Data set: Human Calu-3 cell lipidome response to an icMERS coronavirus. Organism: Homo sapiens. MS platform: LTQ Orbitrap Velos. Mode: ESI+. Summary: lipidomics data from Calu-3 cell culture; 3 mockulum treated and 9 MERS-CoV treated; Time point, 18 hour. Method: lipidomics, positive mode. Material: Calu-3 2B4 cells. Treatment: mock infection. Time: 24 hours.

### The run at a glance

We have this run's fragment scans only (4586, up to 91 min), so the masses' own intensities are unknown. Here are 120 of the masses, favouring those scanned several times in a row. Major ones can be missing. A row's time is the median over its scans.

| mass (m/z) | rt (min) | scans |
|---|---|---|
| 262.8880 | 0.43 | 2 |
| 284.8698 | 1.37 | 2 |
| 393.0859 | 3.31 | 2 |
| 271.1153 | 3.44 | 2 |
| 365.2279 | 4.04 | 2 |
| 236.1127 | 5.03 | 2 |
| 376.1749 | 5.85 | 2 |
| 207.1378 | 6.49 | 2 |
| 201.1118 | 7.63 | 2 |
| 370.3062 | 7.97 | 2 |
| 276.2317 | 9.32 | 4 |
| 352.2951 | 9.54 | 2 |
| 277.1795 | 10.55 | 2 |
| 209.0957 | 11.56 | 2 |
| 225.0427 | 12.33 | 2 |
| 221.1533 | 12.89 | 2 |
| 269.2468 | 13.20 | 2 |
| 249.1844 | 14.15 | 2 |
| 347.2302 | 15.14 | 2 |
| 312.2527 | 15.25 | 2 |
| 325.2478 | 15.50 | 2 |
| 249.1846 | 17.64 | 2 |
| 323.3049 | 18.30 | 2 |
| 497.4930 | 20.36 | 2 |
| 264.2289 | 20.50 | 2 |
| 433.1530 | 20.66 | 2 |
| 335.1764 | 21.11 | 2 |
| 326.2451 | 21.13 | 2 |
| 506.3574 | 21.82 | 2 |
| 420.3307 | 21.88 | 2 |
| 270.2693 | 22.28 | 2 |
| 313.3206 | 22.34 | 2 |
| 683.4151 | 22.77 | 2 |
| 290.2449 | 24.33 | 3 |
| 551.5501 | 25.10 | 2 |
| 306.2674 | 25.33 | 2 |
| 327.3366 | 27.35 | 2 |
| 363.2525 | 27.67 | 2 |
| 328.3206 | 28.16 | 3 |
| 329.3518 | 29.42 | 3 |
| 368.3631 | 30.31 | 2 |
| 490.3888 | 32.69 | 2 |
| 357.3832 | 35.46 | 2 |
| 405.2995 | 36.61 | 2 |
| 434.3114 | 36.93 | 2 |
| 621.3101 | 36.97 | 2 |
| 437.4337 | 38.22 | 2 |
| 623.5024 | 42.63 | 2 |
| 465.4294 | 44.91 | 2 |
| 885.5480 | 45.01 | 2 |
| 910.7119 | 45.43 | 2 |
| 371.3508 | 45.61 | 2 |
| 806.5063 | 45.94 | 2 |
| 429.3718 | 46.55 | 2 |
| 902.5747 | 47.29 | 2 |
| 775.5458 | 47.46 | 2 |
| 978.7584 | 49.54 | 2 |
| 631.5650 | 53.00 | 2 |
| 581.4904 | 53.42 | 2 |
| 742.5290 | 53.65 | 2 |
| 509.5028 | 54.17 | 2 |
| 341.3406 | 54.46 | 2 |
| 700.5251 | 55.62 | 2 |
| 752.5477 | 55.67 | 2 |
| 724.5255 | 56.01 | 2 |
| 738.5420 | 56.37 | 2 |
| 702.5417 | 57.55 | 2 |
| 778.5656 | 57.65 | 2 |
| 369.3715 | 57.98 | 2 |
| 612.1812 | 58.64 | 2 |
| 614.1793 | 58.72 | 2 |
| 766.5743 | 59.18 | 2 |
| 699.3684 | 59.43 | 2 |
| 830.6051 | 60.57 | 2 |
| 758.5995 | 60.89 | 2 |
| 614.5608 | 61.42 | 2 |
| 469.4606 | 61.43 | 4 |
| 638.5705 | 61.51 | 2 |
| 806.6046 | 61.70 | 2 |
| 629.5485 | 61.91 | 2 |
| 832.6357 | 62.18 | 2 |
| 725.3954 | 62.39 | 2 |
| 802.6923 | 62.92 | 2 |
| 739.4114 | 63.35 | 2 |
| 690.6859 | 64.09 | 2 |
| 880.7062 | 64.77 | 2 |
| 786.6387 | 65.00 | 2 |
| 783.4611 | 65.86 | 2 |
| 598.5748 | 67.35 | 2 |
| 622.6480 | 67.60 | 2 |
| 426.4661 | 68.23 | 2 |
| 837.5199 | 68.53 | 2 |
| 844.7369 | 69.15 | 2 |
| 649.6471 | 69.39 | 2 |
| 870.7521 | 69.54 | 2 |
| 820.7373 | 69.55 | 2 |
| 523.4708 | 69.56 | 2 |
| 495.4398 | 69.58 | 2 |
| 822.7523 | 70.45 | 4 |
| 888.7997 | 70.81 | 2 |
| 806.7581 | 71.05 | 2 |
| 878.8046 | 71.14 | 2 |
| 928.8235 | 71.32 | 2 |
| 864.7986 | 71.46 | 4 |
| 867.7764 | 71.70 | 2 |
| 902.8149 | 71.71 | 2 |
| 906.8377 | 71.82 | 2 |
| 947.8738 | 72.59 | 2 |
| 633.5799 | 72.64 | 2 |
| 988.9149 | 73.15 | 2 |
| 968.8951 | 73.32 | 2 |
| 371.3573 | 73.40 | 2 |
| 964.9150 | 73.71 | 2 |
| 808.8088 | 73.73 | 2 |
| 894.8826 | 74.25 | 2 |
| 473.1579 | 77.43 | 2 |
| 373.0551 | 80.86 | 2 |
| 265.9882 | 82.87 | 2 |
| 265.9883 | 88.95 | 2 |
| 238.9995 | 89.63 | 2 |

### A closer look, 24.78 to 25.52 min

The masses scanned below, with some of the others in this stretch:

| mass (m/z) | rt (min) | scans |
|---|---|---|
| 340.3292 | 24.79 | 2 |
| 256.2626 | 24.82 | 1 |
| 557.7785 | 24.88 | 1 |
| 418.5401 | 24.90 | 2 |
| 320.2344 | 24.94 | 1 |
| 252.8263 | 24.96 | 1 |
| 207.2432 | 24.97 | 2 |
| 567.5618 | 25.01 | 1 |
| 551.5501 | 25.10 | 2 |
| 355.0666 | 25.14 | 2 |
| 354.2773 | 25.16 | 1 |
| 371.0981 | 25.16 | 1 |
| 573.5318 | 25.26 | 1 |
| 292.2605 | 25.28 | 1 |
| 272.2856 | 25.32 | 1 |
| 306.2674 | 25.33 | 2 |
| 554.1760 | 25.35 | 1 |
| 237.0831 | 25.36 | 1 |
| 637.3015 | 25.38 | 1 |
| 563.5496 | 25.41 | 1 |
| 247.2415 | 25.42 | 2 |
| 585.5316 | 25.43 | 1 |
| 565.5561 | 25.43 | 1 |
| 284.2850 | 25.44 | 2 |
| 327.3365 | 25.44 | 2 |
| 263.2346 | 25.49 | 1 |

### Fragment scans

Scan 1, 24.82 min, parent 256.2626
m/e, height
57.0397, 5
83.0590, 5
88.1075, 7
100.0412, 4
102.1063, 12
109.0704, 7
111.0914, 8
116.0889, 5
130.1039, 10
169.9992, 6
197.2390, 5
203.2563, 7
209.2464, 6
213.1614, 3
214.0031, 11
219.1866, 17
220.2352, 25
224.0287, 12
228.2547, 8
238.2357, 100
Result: Tentative composition C16H34NO+. This scan alone may not settle the call. Much of the strong signal is not assigned to this ion.

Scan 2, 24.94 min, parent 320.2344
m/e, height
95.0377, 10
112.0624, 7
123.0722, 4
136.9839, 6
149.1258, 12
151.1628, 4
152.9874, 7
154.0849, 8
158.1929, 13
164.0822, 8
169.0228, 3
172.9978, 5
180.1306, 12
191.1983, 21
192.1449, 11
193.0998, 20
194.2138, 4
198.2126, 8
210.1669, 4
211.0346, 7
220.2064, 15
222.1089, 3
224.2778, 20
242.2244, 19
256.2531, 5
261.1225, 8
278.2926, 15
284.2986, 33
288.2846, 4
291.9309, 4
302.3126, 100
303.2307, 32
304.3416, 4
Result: Composition C18H35KNO+; not identified further. Another ion of the same compound would help confirm this. Much of the strong signal is not assigned to this ion.

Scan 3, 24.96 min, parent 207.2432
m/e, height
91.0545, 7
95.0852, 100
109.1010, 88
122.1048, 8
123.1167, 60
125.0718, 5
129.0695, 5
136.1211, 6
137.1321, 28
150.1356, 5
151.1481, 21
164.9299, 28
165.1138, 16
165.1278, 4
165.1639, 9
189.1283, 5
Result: Formula: undetermined. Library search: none.

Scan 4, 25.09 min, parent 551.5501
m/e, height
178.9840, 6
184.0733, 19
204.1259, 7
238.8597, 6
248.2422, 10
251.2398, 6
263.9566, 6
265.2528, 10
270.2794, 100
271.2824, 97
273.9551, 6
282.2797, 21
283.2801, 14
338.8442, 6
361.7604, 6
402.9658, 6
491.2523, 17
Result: Tentative composition C35H71N2O2+. Much of the strong signal is not assigned to this ion.

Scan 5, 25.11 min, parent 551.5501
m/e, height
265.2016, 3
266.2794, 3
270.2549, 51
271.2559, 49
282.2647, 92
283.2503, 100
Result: Composition C35H71N2O2+; not identified further. This scan alone may not settle the call. Estimated probability 0.95.

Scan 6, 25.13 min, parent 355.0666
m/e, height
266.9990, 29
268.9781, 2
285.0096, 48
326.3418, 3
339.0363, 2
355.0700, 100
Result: Likely siloxane background ion. Estimated probability 0.95.

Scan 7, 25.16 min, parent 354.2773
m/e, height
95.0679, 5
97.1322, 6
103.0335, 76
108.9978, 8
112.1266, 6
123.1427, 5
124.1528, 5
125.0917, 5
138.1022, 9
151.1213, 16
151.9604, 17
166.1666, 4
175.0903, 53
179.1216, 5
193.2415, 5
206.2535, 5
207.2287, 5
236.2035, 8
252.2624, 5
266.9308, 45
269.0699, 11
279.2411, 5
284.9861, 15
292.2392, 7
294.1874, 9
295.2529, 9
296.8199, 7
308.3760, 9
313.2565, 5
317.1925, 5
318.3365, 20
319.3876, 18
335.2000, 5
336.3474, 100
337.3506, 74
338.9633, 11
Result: Tentative composition C22H37NNaO+. Another ion of the same compound would help confirm this. Much of the strong signal is not assigned to this ion.

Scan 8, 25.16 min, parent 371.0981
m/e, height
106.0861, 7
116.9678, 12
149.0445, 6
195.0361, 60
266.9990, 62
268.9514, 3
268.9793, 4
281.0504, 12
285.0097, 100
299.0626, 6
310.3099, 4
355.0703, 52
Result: Fragments with one fitting formula: 149.0445 C5H9O5+, 106.0861 C4H12NO2+. Formula: undetermined. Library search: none.

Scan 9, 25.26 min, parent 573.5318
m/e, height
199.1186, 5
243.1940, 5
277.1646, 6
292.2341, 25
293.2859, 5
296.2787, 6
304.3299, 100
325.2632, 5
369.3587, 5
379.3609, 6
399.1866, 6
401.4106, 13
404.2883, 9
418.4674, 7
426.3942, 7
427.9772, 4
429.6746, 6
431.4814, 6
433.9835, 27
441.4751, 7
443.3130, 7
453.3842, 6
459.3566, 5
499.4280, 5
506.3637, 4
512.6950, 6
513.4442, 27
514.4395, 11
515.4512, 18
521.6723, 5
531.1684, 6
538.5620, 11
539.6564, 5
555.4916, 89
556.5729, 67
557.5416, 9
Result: Composition C35H70N2NaO2+; not identified further. Another ion of the same compound would help confirm this. Much of the strong signal is not assigned to this ion.

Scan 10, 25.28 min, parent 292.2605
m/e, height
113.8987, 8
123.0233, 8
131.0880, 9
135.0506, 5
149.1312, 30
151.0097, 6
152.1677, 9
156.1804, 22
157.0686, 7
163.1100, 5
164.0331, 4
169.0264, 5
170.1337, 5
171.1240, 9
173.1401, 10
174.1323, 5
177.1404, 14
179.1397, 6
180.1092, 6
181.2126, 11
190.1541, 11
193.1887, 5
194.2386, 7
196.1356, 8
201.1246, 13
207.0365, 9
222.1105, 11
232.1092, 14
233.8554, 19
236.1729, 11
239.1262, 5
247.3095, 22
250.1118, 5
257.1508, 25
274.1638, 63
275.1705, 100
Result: Tentative composition C17H35NNaO+. Another ion of the same compound would help confirm this. Much of the strong signal is not assigned to this ion.

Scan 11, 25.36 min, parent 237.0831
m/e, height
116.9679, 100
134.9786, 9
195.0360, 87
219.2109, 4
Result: Likely inorganic or metal-containing ion. Estimated probability 0.93.

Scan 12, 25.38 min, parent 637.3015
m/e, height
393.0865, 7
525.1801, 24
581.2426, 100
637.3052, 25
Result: Candidate ion formulas, none certain: C27H50NaO15+, score 0.44. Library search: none.

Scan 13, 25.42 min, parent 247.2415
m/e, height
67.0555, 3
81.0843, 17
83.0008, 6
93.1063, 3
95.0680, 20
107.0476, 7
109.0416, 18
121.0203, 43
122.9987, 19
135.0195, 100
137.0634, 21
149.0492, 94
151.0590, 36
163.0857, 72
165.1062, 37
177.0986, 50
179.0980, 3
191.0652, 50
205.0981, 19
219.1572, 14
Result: Composition C18H31+; not identified further. This scan alone may not settle the call. Much of the strong signal is not assigned to this ion.

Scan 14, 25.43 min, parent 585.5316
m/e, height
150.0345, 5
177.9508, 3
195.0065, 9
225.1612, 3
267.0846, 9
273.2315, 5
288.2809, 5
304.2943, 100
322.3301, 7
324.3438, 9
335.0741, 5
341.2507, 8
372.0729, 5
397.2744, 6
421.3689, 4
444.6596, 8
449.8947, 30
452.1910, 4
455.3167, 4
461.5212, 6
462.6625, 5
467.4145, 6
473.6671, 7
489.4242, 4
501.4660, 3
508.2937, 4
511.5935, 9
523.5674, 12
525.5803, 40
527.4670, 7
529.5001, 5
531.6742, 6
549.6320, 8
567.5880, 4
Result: Composition C36H70N2NaO2+; not identified further. Another ion of the same compound would help confirm this. Much of the strong signal is not assigned to this ion.

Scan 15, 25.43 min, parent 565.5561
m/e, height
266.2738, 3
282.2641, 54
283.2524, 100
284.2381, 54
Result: Tentative composition C36H71N2O2+. What was isolated is the M+2 isotope of that ion.

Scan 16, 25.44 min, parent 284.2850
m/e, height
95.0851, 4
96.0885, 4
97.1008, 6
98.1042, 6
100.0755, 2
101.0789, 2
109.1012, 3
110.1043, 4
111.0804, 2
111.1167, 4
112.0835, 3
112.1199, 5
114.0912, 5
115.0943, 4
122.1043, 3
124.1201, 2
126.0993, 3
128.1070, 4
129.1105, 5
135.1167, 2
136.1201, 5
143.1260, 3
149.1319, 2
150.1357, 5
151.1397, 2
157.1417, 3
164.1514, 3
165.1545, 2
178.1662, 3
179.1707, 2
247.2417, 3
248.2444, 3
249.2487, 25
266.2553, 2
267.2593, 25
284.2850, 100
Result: Neutral losses: NH3 to 267.2593, H2O + NH3 to 249.2487. Formula: undetermined. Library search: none.

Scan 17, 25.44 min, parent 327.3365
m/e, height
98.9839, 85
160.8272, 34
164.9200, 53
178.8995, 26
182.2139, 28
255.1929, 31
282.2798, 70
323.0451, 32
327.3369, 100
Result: Composition C20H43N2O+; not identified further. This scan alone may not settle the call.

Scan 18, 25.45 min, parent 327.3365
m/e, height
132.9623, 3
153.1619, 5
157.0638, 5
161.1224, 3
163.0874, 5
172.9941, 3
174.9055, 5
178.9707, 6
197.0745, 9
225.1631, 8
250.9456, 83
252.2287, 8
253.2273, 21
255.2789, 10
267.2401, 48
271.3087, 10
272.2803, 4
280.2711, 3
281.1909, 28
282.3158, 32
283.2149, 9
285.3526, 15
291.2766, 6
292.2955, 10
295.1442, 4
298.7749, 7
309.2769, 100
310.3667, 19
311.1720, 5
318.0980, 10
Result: Composition C20H43N2O+; not identified further. This scan alone may not settle the call. Much of the strong signal is not assigned to this ion.

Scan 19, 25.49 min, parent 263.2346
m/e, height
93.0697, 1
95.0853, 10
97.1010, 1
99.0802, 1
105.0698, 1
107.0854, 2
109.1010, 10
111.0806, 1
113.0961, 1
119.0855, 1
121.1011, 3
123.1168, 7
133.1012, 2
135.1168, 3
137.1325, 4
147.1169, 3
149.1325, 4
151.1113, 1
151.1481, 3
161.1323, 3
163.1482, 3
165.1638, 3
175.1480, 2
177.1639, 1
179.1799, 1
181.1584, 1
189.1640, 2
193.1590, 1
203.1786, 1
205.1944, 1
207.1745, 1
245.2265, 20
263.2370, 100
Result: Fragments with one fitting formula: 113.0961 C7H13O+. Formula: undetermined. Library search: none.

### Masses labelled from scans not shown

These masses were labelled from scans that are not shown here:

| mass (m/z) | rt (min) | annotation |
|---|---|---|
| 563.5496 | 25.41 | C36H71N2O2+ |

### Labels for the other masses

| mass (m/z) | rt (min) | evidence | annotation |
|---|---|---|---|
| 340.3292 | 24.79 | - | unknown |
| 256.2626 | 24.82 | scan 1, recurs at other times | tentatively C16H34NO+ (the spectrum may be mixed) (perhaps background, or a peak's tail) |
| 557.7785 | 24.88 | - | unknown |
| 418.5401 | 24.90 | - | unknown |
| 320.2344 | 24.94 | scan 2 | probably C18H35KNO+ (the spectrum may be mixed) |
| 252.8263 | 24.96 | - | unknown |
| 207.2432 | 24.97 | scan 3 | unknown |
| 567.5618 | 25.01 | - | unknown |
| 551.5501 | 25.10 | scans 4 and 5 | tentatively C35H71N2O2+ (the spectrum may be mixed) |
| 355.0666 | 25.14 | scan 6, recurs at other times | probably a siloxane background ion (perhaps background, or a peak's tail) |
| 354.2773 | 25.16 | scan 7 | tentatively C22H37NNaO+ (the spectrum may be mixed) |
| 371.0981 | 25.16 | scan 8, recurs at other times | unknown (perhaps background, or a peak's tail) |
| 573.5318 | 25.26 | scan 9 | probably C35H70N2NaO2+ (the spectrum may be mixed) |
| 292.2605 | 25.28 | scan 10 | tentatively C17H35NNaO+ (the spectrum may be mixed) |
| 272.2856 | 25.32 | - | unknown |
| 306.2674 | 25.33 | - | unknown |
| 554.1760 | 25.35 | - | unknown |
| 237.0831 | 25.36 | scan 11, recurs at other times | probably an inorganic or metal-containing ion (perhaps background, or a peak's tail) |
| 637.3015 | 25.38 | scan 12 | unknown |
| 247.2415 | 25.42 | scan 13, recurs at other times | probably C18H31+ (the spectrum may be mixed) (perhaps background, or a peak's tail) |
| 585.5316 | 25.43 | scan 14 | probably C36H70N2NaO2+ (the spectrum may be mixed) |
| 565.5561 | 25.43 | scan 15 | perhaps an isotope peak of C36H71N2O2+ |
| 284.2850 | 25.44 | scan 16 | unknown |
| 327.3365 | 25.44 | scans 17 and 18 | probably C20H43N2O+ |
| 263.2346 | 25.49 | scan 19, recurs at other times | unknown (perhaps background, or a peak's tail) |